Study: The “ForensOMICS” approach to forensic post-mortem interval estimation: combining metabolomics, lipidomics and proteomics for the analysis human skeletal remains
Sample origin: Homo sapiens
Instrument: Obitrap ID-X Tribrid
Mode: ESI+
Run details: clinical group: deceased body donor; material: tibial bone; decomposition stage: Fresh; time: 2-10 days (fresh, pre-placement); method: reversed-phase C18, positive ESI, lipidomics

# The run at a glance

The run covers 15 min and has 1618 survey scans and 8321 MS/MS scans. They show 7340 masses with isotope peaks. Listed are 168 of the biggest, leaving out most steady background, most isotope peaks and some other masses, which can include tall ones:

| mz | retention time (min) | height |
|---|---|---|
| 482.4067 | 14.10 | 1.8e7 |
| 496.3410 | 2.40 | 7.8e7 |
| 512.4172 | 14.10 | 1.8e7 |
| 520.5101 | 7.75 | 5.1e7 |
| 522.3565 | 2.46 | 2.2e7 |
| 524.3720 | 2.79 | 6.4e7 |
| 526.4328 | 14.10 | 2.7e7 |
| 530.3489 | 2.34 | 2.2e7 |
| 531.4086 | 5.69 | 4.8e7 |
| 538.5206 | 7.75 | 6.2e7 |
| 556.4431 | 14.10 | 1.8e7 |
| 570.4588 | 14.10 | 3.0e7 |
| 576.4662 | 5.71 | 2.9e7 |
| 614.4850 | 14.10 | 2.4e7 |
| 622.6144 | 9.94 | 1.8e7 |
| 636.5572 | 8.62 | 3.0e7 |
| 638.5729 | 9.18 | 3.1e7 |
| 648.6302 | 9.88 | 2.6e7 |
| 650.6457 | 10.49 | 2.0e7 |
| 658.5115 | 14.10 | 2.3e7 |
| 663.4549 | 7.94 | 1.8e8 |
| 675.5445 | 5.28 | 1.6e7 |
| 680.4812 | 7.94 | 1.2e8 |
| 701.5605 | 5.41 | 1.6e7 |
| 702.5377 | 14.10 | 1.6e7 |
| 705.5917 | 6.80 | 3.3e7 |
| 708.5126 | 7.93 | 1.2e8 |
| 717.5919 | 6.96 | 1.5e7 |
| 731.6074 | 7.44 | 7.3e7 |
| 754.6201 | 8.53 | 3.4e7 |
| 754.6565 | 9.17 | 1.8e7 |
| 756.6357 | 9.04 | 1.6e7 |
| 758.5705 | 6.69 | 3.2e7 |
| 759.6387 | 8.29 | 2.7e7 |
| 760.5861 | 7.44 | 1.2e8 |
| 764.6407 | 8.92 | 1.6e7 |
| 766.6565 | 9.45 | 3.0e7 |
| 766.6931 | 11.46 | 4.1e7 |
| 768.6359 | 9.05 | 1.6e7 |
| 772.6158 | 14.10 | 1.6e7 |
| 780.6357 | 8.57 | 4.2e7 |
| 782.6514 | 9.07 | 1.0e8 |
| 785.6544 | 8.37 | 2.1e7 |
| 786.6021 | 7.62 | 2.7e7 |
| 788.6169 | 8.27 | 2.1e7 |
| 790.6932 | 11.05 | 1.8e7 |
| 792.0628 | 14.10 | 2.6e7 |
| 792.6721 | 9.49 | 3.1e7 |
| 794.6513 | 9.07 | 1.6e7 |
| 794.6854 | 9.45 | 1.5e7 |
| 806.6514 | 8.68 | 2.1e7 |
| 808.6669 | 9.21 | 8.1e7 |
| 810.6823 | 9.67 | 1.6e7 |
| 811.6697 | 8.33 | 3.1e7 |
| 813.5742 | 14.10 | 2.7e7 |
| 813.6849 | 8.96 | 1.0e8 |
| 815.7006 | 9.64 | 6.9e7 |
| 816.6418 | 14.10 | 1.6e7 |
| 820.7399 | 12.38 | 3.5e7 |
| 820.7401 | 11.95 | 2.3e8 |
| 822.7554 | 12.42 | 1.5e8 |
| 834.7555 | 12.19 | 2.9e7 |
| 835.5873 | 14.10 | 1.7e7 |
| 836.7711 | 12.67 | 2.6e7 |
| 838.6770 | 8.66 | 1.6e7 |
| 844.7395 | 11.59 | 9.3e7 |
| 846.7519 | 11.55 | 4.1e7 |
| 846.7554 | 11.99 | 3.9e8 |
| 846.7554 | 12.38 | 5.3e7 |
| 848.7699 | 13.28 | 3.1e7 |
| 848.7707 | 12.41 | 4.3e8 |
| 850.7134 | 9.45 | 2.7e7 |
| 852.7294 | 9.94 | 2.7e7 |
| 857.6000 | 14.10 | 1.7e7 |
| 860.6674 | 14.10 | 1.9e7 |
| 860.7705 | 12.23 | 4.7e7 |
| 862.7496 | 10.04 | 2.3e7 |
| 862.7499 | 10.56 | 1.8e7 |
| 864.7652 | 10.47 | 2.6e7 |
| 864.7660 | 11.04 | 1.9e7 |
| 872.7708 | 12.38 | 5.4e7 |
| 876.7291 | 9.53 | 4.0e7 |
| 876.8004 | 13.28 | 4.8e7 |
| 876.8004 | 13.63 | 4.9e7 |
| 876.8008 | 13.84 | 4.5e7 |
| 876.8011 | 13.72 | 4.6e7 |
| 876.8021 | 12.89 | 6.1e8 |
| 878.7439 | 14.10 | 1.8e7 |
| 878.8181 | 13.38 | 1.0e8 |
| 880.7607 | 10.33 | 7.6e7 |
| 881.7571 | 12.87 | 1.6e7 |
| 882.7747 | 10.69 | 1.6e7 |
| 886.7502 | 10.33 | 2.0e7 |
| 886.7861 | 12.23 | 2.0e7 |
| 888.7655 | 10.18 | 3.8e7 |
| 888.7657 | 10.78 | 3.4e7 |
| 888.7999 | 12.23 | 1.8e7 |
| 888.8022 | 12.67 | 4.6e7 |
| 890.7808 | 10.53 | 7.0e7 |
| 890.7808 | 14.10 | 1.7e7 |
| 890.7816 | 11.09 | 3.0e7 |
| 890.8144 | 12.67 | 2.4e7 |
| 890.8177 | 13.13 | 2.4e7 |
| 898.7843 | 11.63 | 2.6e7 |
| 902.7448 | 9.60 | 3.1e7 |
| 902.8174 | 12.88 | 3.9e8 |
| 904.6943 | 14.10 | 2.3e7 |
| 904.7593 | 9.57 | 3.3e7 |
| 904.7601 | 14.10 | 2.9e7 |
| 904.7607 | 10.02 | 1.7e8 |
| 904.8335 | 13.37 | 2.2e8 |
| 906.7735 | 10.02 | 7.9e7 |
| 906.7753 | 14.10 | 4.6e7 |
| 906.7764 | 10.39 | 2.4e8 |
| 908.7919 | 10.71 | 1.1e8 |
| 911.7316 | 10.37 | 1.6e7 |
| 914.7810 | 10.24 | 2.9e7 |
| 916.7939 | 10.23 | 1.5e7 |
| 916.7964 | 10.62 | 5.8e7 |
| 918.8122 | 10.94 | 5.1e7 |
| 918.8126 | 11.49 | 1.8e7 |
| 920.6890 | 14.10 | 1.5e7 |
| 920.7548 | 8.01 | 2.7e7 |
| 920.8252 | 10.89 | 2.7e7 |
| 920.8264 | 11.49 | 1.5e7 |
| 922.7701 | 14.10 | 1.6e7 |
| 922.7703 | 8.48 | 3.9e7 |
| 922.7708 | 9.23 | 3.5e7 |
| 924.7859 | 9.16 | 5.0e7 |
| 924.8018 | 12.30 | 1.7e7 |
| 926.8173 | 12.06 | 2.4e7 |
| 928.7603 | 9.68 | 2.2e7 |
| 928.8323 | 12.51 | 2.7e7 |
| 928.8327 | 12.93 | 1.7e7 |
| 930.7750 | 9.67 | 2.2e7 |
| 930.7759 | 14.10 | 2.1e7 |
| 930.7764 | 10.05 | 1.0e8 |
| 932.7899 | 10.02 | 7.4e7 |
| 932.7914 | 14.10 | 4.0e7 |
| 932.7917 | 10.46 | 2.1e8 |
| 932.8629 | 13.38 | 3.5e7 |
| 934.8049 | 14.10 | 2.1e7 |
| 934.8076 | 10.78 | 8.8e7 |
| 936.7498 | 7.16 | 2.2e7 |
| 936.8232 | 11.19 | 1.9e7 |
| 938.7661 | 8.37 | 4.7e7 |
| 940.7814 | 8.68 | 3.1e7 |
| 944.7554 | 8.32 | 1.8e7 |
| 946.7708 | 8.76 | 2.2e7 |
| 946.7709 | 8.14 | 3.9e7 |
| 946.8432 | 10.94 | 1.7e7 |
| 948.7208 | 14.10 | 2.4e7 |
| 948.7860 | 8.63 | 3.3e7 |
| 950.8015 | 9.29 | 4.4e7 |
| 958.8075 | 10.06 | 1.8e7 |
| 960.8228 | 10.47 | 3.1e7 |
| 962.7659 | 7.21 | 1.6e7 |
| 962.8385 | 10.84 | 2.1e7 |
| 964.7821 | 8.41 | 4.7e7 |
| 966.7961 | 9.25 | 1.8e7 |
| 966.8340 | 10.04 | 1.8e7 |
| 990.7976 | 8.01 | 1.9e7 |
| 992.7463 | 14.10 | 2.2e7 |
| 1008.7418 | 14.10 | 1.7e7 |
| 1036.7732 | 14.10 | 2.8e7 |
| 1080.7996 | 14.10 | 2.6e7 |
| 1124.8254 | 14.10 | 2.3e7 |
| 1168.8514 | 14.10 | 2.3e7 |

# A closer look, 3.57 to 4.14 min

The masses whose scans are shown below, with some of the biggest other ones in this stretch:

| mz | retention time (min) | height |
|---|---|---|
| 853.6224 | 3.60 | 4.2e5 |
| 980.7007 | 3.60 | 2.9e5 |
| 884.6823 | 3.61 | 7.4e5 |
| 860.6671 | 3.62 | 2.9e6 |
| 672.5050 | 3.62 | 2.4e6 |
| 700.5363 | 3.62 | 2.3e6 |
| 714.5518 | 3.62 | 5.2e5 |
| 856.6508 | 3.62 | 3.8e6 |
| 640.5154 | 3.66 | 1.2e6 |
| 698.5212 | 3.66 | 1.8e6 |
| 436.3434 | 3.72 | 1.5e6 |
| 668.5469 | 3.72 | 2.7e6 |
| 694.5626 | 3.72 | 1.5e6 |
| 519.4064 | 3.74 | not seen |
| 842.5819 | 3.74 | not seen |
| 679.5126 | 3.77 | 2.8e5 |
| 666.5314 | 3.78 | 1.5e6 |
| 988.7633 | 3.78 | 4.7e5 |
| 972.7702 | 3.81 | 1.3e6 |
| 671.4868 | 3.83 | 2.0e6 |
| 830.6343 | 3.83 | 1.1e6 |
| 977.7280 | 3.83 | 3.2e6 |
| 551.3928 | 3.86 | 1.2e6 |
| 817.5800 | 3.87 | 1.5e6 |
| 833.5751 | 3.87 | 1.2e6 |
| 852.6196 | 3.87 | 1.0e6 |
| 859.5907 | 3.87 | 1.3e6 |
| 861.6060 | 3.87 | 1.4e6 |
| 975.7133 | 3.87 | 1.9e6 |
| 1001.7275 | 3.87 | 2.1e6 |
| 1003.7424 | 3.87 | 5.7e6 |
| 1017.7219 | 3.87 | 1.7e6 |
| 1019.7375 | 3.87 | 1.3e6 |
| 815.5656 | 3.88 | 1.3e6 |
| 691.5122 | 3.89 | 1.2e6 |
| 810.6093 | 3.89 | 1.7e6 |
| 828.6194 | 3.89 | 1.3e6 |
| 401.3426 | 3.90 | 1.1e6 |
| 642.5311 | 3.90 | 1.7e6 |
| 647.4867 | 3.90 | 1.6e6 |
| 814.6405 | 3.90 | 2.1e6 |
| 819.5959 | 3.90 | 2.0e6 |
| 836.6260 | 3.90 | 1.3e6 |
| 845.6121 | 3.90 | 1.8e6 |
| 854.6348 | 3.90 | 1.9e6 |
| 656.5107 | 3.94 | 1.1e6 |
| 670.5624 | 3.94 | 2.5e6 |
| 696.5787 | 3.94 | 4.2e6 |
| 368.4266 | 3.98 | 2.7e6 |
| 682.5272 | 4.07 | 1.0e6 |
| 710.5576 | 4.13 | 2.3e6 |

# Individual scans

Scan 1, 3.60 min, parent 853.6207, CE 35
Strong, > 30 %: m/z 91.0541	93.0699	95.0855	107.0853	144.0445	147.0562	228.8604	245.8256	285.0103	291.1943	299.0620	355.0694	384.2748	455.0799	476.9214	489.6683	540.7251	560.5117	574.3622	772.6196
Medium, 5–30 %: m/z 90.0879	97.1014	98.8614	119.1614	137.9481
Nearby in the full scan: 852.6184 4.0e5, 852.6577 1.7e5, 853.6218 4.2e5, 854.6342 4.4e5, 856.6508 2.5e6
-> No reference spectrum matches. Formula: undetermined. Small ions: 107.0853 C8H11+, 97.1014 C7H13+, 95.0855 C7H11+, 93.0699 C7H9+, 91.0541 C7H7+. Possible markers: 91.0541 (benzyl or tropylium).

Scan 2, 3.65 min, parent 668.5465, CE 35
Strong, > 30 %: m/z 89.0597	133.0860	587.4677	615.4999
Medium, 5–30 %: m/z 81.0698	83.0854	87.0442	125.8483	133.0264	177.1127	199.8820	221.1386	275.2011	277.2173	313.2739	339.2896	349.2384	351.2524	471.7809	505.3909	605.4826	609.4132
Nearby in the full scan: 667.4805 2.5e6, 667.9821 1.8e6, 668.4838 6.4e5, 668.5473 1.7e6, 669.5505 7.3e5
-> Ion C39H74NO7+, likely [M+NH4]+ of C39H70O7; structure open. The spectrum may be mixed.
Peak assignments:
81.0698 = C6H9+
83.0854 = C6H11+
87.0442 = C4H7O2+
275.2011 = C18H27O2+
277.2173 = C18H29O2+
313.2739 = C19H37O3+
339.2896 = C21H39O3+
349.2384 = C21H33O4+
351.2524 = C21H35O4+
587.4677 = C37H63O5+
615.4999 = C39H67O5+

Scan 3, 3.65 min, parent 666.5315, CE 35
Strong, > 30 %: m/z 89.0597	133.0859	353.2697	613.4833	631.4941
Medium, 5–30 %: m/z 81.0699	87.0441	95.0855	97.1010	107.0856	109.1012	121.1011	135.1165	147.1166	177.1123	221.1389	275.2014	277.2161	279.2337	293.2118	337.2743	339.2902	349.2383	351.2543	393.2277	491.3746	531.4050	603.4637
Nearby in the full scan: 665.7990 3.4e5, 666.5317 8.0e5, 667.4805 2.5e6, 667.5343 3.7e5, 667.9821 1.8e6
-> Ion formula probably C39H72NO7+. The spectrum may be mixed.
Peak assignments:
81.0699 = C6H9+
87.0441 = C4H7O2+
95.0855 = C7H11+
97.1010 = C7H13+
107.0856 = C8H11+
109.1012 = C8H13+
147.1166 = C11H15+
275.2014 = C18H27O2+
277.2161 = C18H29O2+
293.2118 = C18H29O3+
337.2743 = C21H37O3+
339.2902 = C21H39O3+
349.2383 = C21H33O4+
351.2543 = C21H35O4+
353.2697 = C21H37O4+
491.3746 = C30H51O5+
603.4637 = C37H63O6+
613.4833 = C39H65O5+
631.4941 = C39H67O6+

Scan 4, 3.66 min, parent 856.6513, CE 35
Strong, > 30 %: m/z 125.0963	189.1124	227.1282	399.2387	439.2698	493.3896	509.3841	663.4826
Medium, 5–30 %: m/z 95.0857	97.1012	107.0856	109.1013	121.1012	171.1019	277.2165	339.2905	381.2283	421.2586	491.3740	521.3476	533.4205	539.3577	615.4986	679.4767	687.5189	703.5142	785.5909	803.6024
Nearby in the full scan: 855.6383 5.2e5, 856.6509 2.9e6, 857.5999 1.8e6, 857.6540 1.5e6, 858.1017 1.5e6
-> Ion formula probably C48H90NO11+.
Peak assignments:
95.0857 = C7H11+
97.1012 = C7H13+
107.0856 = C8H11+
109.1013 = C8H13+
125.0963 = C8H13O+
171.1019 = C9H15O3+
189.1124 = C9H17O4+
227.1282 = C12H19O4+
277.2165 = C18H29O2+
339.2905 = C21H39O3+
381.2283 = C21H33O6+
399.2387 = C21H35O7+
421.2586 = C24H37O6+
439.2698 = C24H39O7+
491.3740 = C30H51O5+
493.3896 = C30H53O5+
509.3841 = C30H53O6+
533.4205 = C33H57O5+
539.3577 = C30H51O8+
785.5909 = C48H81O8+
803.6024 = C48H83O9+

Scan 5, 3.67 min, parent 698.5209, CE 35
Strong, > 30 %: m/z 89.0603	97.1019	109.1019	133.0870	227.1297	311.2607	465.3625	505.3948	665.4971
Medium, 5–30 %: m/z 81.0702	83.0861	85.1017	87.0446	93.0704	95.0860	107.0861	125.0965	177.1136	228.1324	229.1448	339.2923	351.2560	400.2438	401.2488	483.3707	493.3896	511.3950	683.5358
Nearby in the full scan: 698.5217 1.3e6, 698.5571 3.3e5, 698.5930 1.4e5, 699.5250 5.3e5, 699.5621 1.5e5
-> Ion formula probably C39H72NO9+. This scan alone may not settle the call.
Peak assignments:
81.0702 = C6H9+
83.0861 = C6H11+
85.1017 = C6H13+
87.0446 = C4H7O2+
93.0704 = C7H9+
95.0860 = C7H11+
97.1019 = C7H13+
107.0861 = C8H11+
109.1019 = C8H13+
125.0965 = C8H13O+
227.1297 = C15H17NO+•
311.2607 = C22H33N+•
339.2923 = C24H37N+•
351.2560 = C24H33NO+•
400.2438 = C21H36O7+•
493.3896 = C30H53O5+

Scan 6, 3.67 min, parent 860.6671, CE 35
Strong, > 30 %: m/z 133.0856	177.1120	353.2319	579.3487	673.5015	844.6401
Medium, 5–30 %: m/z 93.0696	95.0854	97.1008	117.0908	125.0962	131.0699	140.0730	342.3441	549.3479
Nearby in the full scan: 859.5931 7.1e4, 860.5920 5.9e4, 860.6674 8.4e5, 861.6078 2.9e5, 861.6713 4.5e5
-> [M+NH4]+ of C44H90O14; a weak lead is CCCCCCCCCCCCCCCCCCOCCOCCOCCOCCOCCOCCOCCOCCOCCOCCOCCOCCOCCO or something close to it.
Peak assignments:
93.0696 = C7H9+
95.0854 = C7H11+
97.1008 = C7H13+
117.0908 = C6H13O2+
125.0962 = C8H13O+
131.0699 = C6H11O3+
177.1120 = C8H17O4+
353.2319 = C20H33O5+

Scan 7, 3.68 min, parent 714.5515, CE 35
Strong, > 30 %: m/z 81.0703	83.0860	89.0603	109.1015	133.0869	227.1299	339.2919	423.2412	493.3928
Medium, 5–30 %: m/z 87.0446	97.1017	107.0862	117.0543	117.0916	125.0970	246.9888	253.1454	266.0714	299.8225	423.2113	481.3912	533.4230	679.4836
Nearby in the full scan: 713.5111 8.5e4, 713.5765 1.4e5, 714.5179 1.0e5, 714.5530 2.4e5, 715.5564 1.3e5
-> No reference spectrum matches. Formula: undetermined. Small ions: 117.0916 C6H13O2+, 117.0543 C5H9O3+, 109.1015 C8H13+, 97.1017 C7H13+, 89.0603 C4H9O2+, 87.0446 C4H7O2+, 83.0860 C6H11+, 81.0703 C6H9+. Possible markers: 89.0603 (polyethylene glycol unit).

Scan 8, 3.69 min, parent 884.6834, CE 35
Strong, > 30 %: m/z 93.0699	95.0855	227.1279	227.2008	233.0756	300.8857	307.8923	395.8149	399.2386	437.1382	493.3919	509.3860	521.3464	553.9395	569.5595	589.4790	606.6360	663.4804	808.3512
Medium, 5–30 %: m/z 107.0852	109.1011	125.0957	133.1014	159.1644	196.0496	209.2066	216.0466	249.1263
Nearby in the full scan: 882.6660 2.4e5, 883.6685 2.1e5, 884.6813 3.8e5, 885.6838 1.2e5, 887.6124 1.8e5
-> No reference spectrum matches. Formula: undetermined. Small ions: 125.0957 C8H13O+, 109.1011 C8H13+, 107.0852 C8H11+, 95.0855 C7H11+, 93.0699 C7H9+.

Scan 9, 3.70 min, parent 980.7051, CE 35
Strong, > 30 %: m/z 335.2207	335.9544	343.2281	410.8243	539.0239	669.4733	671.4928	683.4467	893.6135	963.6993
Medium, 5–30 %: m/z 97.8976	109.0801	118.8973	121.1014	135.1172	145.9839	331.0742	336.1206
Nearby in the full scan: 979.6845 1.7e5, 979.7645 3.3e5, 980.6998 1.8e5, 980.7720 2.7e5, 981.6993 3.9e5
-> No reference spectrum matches. Formula: undetermined. The spectrum may be mixed.

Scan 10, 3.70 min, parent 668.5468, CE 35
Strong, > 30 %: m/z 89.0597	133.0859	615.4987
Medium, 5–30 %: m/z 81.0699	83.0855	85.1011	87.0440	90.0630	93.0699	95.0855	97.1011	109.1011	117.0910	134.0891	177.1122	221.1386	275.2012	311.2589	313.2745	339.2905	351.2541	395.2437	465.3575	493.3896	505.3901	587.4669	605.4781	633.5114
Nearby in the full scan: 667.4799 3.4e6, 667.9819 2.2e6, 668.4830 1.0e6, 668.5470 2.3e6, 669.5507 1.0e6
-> Ion C39H74NO7+, likely [M+NH4]+ of C39H70O7; structure open. The spectrum may be mixed.
Peak assignments:
81.0699 = C6H9+
83.0855 = C6H11+
85.1011 = C6H13+
87.0440 = C4H7O2+
93.0699 = C7H9+
95.0855 = C7H11+
97.1011 = C7H13+
109.1011 = C8H13+
117.0910 = C6H13O2+
275.2012 = C18H27O2+
311.2589 = C19H35O3+
313.2745 = C19H37O3+
339.2905 = C21H39O3+
351.2541 = C21H35O4+
465.3575 = C28H49O5+
493.3896 = C30H53O5+
587.4669 = C37H63O5+
605.4781 = C37H65O6+
615.4987 = C39H67O5+

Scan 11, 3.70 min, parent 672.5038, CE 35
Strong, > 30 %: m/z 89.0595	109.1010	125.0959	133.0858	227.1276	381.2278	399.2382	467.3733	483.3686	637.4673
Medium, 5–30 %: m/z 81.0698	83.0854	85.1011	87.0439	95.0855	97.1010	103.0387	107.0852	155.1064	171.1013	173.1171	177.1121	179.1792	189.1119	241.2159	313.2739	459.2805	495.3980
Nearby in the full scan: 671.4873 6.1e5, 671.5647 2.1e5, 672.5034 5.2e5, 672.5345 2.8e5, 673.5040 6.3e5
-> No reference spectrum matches. Formula: undetermined. Precursor loses H2O + NH3 to 637.4673. Small ions: 173.1171 C9H17O3+, 171.1013 C9H15O3+, 155.1064 C9H15O2+, 125.0959 C8H13O+, 109.1010 C8H13+, 107.0852 C8H11+, 103.0387 C4H7O3+, 97.1010 C7H13+, 95.0855 C7H11+, 89.0595 C4H9O2+, 87.0439 C4H7O2+, 85.1011 C6H13+, 83.0854 C6H11+, 81.0698 C6H9+. Possible markers: 89.0595 (polyethylene glycol unit).

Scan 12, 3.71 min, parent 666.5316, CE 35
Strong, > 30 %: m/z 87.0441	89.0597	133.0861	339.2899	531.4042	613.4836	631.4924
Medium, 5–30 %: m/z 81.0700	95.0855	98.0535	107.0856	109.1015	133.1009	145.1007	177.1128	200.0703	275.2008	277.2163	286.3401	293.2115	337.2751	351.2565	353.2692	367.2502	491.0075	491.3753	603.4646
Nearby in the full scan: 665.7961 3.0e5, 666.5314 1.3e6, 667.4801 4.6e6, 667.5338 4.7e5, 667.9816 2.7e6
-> Ion formula probably C39H72NO7+.
Peak assignments:
81.0700 = C6H9+
87.0441 = C4H7O2+
95.0855 = C7H11+
107.0856 = C8H11+
109.1015 = C8H13+
145.1007 = C11H13+
200.0703 = C12H10NO2+
275.2008 = C18H27O2+
277.2163 = C18H29O2+
293.2115 = C18H29O3+
337.2751 = C24H35N+•
339.2899 = C21H39O3+
351.2565 = C24H33NO+•
353.2692 = C21H37O4+
613.4836 = C39H65O5+
631.4924 = C39H67O6+

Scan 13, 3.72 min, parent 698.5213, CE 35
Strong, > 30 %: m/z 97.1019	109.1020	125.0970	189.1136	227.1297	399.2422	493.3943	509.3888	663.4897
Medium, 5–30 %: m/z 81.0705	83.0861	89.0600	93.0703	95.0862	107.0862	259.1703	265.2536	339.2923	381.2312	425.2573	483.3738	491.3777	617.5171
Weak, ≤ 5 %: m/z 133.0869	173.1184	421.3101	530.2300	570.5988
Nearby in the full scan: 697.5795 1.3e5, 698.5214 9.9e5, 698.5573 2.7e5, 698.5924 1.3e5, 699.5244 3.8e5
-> Ion formula probably C39H72NO9+.

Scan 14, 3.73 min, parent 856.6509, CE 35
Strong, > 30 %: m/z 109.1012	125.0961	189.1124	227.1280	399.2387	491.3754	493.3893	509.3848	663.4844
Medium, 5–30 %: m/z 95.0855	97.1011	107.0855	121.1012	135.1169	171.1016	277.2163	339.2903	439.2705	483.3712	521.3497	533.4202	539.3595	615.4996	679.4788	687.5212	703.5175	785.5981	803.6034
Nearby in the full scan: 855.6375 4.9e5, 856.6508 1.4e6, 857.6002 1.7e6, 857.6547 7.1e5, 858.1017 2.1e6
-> Ion formula probably C48H90NO11+.
Peak assignments:
95.0855 = C7H11+
97.1011 = C7H13+
107.0855 = C8H11+
109.1012 = C8H13+
125.0961 = C8H13O+
171.1016 = C9H15O3+
189.1124 = C9H17O4+
227.1280 = C12H19O4+
277.2163 = C18H29O2+
339.2903 = C21H39O3+
399.2387 = C21H35O7+
439.2705 = C24H39O7+
493.3893 = C30H53O5+
509.3848 = C30H53O6+
533.4202 = C33H57O5+
539.3595 = C30H51O8+
785.5981 = C44H83NO10+•
803.6034 = C48H83O9+

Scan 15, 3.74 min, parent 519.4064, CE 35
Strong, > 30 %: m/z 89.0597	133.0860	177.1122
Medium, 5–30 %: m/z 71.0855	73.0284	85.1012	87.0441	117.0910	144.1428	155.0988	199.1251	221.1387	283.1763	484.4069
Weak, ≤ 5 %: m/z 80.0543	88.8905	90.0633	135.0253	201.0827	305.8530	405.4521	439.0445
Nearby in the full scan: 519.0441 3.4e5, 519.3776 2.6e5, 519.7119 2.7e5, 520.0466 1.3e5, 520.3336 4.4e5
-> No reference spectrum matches. Formula: undetermined. Small ions: 117.0910 C6H13O2+, 89.0597 C4H9O2+, 87.0441 C4H7O2+, 85.1012 C6H13+, 73.0284 C3H5O2+, 71.0855 C5H11+. Possible markers: 89.0597 (polyethylene glycol unit).

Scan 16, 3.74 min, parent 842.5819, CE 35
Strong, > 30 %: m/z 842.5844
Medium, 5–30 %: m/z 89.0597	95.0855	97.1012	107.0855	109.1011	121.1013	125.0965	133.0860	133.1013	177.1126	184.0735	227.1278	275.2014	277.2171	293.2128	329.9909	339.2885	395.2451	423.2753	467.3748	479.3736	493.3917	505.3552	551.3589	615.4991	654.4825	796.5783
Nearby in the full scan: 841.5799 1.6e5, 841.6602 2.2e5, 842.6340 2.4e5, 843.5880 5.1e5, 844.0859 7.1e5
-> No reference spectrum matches. Formula: undetermined. Small ions: 125.0965 C8H13O+, 109.1011 C8H13+, 107.0855 C8H11+, 97.1012 C7H13+, 95.0855 C7H11+, 89.0597 C4H9O2+. Possible markers: 89.0597 (polyethylene glycol unit).

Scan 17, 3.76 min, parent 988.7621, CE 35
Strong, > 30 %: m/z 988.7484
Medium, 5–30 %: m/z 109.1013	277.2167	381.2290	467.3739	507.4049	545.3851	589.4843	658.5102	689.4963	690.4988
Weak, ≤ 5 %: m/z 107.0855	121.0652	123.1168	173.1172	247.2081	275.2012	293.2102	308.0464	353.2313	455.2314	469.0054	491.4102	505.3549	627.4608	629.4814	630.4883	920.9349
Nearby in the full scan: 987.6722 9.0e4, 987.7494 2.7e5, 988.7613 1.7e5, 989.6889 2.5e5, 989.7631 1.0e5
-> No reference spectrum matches. Formula: undetermined. Small ions: 173.1172 C9H17O3+, 123.1168 C9H15+, 121.0652 C8H9O+, 109.1013 C8H13+, 107.0855 C8H11+.

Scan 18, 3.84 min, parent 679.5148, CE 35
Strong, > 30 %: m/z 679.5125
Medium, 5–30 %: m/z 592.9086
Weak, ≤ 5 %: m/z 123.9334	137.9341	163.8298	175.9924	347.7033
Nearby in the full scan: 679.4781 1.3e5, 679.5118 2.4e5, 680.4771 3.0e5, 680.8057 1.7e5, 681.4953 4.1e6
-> Likely inorganic or metal-containing ion.

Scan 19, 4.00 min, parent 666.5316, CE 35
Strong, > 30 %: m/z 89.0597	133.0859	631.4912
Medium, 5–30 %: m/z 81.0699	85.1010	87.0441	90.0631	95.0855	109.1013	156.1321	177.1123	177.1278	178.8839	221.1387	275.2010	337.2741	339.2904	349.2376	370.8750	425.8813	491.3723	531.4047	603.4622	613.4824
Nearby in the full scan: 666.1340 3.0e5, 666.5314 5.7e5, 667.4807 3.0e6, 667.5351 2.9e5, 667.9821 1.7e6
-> Ion formula probably C39H72NO7+. This scan alone may not settle the call. The spectrum may be mixed.
Peak assignments:
81.0699 = C6H9+
85.1010 = C6H13+
87.0441 = C4H7O2+
95.0855 = C7H11+
109.1013 = C8H13+
177.1278 = C12H17O+
275.2010 = C18H27O2+
337.2741 = C21H37O3+
339.2904 = C21H39O3+
349.2376 = C21H33O4+
491.3723 = C30H51O5+
603.4622 = C37H63O6+
613.4824 = C39H65O5+
631.4912 = C39H67O6+
Structure candidates for C39H68O7 [M+NH4]+, most likely first:
Uvaricin, CCCCCCCCCCC(OC(C)=O)C1CCC(C2CCC(C(O)CCCCCCCCCCCCC3=CC(C)OC3=O)O2)O1 (0.20)
not listed (0.80)

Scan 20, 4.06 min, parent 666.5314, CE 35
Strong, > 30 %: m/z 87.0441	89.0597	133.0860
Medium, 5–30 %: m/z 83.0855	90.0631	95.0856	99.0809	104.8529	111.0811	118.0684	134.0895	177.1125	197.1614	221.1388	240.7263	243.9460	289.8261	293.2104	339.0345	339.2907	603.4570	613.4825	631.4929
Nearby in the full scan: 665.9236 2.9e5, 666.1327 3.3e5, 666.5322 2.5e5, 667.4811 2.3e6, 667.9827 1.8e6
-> Ion formula probably C39H72NO7+. This scan alone may not settle the call. The spectrum may be mixed.
Peak assignments:
83.0855 = C6H11+
87.0441 = C4H7O2+
95.0856 = C7H11+
99.0809 = C6H11O+
111.0811 = C7H11O+
293.2104 = C18H29O3+
339.2907 = C24H37N+•
613.4825 = C39H65O5+
631.4929 = C39H67O6+
Structure candidates for C39H68O7 [M+NH4]+, most likely first:
Uvaricin, CCCCCCCCCCC(OC(C)=O)C1CCC(C2CCC(C(O)CCCCCCCCCCCCC3=CC(C)OC3=O)O2)O1 (0.20)
not listed (0.80)

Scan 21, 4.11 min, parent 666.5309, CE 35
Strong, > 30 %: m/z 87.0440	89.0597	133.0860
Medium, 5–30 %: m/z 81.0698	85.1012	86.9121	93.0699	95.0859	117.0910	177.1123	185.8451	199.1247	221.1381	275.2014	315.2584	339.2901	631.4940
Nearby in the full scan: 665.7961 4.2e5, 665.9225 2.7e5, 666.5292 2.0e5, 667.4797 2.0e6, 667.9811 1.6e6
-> Ion formula probably C39H72NO7+. This scan alone may not settle the call. The spectrum may be mixed.
Peak assignments:
81.0698 = C6H9+
85.1012 = C6H13+
87.0440 = C4H7O2+
93.0699 = C7H9+
95.0859 = C7H11+
117.0910 = C6H13O2+
275.2014 = C18H27O2+
339.2901 = C21H39O3+
631.4940 = C39H67O6+
Structure candidates for C39H68O7 [M+NH4]+, most likely first:
Uvaricin, CCCCCCCCCCC(OC(C)=O)C1CCC(C2CCC(C(O)CCCCCCCCCCCCC3=CC(C)OC3=O)O2)O1 (0.20)
not listed (0.80)

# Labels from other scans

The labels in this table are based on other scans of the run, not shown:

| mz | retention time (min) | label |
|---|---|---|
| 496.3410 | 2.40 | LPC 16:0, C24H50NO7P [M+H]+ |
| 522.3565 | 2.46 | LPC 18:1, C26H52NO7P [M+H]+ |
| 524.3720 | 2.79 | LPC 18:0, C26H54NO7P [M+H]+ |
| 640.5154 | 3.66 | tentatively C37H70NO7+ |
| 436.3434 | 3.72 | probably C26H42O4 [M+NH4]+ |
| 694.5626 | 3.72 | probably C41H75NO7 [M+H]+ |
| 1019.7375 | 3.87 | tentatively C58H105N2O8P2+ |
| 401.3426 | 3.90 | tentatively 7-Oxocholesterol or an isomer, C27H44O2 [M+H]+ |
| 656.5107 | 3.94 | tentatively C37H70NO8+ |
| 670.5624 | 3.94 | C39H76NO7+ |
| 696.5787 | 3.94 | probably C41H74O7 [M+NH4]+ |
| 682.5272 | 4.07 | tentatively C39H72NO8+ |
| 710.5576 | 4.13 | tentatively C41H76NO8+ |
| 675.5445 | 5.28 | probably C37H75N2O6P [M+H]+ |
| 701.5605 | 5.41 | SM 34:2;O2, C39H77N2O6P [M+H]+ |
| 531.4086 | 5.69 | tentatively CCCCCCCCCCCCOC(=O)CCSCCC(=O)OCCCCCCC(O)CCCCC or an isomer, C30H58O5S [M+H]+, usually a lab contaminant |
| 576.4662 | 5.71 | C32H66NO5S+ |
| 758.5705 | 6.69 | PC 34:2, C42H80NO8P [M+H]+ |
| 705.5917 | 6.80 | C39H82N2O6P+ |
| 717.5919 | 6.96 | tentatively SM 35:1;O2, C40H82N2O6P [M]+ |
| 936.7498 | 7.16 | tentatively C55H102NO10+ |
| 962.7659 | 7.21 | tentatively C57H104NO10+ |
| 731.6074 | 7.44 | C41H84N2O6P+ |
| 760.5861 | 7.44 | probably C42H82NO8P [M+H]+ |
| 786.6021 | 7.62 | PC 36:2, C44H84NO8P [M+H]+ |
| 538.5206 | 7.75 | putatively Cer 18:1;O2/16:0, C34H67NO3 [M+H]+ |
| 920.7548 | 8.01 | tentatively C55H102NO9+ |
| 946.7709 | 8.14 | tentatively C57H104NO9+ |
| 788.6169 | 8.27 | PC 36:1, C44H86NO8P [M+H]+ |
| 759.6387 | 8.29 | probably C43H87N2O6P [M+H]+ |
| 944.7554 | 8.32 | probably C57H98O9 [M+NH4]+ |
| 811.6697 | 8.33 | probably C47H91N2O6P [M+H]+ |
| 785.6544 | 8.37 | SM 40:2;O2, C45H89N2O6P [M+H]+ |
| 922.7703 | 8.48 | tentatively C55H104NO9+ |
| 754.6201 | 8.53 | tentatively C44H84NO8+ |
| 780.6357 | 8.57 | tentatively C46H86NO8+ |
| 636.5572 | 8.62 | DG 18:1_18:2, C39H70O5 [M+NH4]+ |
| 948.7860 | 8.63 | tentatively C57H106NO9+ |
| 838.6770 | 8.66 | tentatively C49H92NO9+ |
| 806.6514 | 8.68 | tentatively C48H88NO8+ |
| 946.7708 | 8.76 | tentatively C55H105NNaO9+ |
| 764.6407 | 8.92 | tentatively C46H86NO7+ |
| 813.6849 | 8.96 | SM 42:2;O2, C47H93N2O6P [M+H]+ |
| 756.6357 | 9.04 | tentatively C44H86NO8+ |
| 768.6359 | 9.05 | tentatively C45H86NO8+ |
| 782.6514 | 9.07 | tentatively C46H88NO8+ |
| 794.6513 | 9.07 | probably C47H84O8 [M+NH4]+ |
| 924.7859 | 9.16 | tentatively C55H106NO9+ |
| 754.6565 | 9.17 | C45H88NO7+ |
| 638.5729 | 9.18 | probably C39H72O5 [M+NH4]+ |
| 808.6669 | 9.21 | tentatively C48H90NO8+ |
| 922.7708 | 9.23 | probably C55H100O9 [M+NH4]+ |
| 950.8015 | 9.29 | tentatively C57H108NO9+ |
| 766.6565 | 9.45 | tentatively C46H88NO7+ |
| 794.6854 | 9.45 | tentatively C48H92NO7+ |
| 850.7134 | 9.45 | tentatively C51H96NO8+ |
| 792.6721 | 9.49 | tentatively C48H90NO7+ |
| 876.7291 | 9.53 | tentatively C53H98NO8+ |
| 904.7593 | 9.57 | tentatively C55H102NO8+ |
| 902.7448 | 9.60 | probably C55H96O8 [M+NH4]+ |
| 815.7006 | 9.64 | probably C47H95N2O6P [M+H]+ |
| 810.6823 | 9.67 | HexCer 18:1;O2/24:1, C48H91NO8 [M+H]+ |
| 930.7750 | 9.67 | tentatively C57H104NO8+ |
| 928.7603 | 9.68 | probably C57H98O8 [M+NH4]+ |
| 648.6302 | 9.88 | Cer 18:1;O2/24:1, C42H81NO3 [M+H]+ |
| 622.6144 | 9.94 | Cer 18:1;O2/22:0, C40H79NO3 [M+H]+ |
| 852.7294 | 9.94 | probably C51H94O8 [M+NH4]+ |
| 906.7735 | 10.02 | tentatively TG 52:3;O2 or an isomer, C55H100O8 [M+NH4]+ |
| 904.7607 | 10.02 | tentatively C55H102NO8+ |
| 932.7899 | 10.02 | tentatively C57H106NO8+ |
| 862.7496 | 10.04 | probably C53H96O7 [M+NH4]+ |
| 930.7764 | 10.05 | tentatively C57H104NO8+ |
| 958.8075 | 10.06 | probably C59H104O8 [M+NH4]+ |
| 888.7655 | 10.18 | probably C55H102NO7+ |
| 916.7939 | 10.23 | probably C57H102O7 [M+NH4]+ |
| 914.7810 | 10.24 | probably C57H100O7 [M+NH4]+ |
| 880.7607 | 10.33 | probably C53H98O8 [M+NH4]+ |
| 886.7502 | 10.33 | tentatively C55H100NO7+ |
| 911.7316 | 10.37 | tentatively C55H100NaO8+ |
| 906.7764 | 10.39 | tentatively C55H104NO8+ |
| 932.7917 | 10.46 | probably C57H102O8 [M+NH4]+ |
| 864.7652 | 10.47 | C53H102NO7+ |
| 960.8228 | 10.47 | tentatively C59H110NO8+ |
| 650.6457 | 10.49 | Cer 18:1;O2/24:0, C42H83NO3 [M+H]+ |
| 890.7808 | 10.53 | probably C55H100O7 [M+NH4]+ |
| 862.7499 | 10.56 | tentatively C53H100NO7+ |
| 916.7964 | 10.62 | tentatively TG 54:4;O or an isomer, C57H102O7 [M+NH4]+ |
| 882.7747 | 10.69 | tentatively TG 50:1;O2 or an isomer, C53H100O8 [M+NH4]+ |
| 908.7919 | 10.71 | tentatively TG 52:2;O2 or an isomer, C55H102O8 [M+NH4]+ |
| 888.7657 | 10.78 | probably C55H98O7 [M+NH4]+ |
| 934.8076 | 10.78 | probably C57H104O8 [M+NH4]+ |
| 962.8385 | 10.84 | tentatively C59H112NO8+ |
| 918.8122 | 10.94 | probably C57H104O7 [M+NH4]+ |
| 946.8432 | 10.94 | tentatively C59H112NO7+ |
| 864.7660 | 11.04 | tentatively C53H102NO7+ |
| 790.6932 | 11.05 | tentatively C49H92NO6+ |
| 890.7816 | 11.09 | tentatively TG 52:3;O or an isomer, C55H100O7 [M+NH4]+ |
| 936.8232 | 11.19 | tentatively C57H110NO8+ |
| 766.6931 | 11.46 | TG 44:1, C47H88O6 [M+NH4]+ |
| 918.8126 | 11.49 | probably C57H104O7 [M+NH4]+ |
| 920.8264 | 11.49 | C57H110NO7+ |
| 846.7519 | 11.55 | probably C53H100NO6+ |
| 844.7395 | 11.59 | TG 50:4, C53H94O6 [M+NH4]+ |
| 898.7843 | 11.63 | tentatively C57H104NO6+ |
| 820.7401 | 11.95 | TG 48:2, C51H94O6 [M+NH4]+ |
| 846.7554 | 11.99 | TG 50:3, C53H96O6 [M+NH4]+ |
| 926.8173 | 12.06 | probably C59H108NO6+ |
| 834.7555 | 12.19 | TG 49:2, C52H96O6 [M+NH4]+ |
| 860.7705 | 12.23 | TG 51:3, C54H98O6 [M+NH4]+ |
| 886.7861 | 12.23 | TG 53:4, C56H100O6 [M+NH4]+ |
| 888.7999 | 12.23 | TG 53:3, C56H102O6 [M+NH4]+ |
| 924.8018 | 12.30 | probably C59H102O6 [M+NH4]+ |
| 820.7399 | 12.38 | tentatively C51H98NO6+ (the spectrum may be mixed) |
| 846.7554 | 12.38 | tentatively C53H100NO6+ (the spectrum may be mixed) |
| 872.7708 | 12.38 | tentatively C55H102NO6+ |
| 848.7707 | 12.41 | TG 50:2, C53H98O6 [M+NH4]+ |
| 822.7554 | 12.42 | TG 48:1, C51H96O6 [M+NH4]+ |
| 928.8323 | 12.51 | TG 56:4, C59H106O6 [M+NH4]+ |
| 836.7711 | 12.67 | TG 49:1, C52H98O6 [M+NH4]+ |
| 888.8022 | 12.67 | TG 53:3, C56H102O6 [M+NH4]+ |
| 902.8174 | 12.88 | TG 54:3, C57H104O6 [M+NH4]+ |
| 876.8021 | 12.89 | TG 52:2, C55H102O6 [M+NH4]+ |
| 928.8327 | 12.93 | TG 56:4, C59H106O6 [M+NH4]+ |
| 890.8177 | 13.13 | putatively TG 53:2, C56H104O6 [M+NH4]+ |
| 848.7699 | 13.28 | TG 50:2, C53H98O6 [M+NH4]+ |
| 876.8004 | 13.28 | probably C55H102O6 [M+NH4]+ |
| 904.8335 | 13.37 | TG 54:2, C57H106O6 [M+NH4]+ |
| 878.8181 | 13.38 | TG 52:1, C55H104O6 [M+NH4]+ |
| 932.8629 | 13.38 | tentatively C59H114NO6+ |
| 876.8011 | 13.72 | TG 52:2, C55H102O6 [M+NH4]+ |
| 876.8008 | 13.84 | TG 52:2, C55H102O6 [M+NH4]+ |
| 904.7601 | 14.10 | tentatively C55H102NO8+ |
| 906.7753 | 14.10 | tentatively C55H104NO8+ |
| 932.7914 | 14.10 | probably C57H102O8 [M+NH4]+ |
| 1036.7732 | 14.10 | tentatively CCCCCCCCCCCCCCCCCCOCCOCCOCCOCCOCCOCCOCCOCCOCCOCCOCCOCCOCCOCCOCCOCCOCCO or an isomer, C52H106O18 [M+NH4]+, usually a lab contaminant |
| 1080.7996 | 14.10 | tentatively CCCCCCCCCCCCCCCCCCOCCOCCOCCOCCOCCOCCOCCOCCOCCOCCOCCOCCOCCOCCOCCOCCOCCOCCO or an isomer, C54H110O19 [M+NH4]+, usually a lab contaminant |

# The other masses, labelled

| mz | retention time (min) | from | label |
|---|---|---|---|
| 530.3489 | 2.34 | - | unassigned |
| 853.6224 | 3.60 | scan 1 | unassigned |
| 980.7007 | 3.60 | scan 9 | unassigned |
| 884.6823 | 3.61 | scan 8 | unassigned |
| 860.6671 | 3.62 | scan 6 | tentatively CCCCCCCCCCCCCCCCCCOCCOCCOCCOCCOCCOCCOCCOCCOCCOCCOCCOCCOCCO or an isomer, C44H90O14 [M+NH4]+, usually a lab contaminant |
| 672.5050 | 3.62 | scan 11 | unassigned |
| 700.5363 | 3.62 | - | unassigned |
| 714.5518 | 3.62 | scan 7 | unassigned |
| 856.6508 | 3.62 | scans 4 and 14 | tentatively C48H90NO11+ |
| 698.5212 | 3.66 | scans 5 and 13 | tentatively C39H72NO9+ |
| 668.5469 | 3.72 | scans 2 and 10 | probably C39H70O7 [M+NH4]+ (the spectrum may be mixed) |
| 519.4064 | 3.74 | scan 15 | unassigned |
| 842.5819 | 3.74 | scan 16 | unassigned |
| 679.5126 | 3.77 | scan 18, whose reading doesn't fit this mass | unassigned |
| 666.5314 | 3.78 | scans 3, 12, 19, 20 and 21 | tentatively C39H72NO7+ (the spectrum may be mixed) |
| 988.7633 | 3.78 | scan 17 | unassigned |
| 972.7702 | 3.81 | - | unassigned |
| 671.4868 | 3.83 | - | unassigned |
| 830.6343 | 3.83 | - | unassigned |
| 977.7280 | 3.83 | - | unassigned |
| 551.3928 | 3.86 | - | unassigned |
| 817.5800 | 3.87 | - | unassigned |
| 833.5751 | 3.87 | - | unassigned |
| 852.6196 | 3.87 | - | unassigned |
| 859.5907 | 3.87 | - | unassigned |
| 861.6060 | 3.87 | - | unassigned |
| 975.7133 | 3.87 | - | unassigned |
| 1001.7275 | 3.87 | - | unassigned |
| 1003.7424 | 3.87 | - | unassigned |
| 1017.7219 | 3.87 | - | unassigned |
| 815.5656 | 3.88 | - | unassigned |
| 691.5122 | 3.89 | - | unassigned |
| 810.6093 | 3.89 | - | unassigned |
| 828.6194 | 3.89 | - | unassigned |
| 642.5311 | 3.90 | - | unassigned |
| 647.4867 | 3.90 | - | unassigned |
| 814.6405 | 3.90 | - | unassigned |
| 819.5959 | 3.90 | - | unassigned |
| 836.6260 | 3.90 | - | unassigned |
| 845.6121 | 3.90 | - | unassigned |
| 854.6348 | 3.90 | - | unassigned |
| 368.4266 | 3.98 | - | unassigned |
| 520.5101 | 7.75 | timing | probably [M+H-H2O]+ of the molecule that gives 538.5206 (putatively Cer 18:1;O2/16:0) |
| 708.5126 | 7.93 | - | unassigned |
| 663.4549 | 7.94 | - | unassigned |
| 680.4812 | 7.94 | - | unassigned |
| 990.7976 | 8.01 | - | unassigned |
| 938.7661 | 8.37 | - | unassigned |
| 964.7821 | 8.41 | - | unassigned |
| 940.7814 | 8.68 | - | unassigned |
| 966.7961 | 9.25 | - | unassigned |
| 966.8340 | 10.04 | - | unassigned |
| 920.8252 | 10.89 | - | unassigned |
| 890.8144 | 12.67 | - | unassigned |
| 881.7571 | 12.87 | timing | probably [M+Na]+ of the molecule that gives 876.8021 (TG 52:2) |
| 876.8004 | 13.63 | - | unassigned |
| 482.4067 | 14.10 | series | probably an ethoxylated polymer, one of a series with steps of C2H4O |
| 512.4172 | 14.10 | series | probably an ethoxylated polymer, one of a series with steps of C2H4O |
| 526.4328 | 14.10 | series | probably an ethoxylated polymer, one of a series with steps of C2H4O |
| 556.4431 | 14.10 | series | probably an ethoxylated polymer, one of a series with steps of C2H4O |
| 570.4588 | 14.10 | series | probably an ethoxylated polymer, one of a series with steps of C2H4O |
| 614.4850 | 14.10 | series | probably an ethoxylated polymer, one of a series with steps of C2H4O |
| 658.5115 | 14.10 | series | probably an ethoxylated polymer, one of a series with steps of C2H4O |
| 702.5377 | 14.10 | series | probably an ethoxylated polymer, one of a series with steps of C2H4O |
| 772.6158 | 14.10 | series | probably an ethoxylated polymer, one of a series with steps of C2H4O |
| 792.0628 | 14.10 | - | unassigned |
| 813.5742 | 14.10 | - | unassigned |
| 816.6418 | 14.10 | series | probably an ethoxylated polymer, one of a series with steps of C2H4O |
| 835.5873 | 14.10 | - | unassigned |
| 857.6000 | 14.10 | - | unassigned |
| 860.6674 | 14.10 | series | probably an ethoxylated polymer, one of a series with steps of C2H4O |
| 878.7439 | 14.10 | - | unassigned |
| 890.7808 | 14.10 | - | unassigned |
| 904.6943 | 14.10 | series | probably an ethoxylated polymer, one of a series with steps of C2H4O |
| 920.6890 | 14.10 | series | probably an ethoxylated polymer, one of a series with steps of C2H4O |
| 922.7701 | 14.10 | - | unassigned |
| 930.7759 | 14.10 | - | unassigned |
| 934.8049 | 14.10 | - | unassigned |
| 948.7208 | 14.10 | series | probably an ethoxylated polymer, one of a series with steps of C2H4O |
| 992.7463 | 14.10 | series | probably an ethoxylated polymer, one of a series with steps of C2H4O |
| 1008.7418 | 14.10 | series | probably an ethoxylated polymer, one of a series with steps of C2H4O |
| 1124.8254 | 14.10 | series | probably an ethoxylated polymer, one of a series with steps of C2H4O |
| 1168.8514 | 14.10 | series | probably an ethoxylated polymer, one of a series with steps of C2H4O |

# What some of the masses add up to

- At 7.75 min, 2 masses probably come from one molecule, putatively Cer 18:1;O2/16:0 (C34H67NO3): 538.5206 [M+H]+ and 520.5101 [M+H-H2O]+.
- At 12.89 min, 2 masses probably come from one molecule, TG 52:2 (C55H102O6): 876.8021 [M+NH4]+ and 881.7571 [M+Na]+.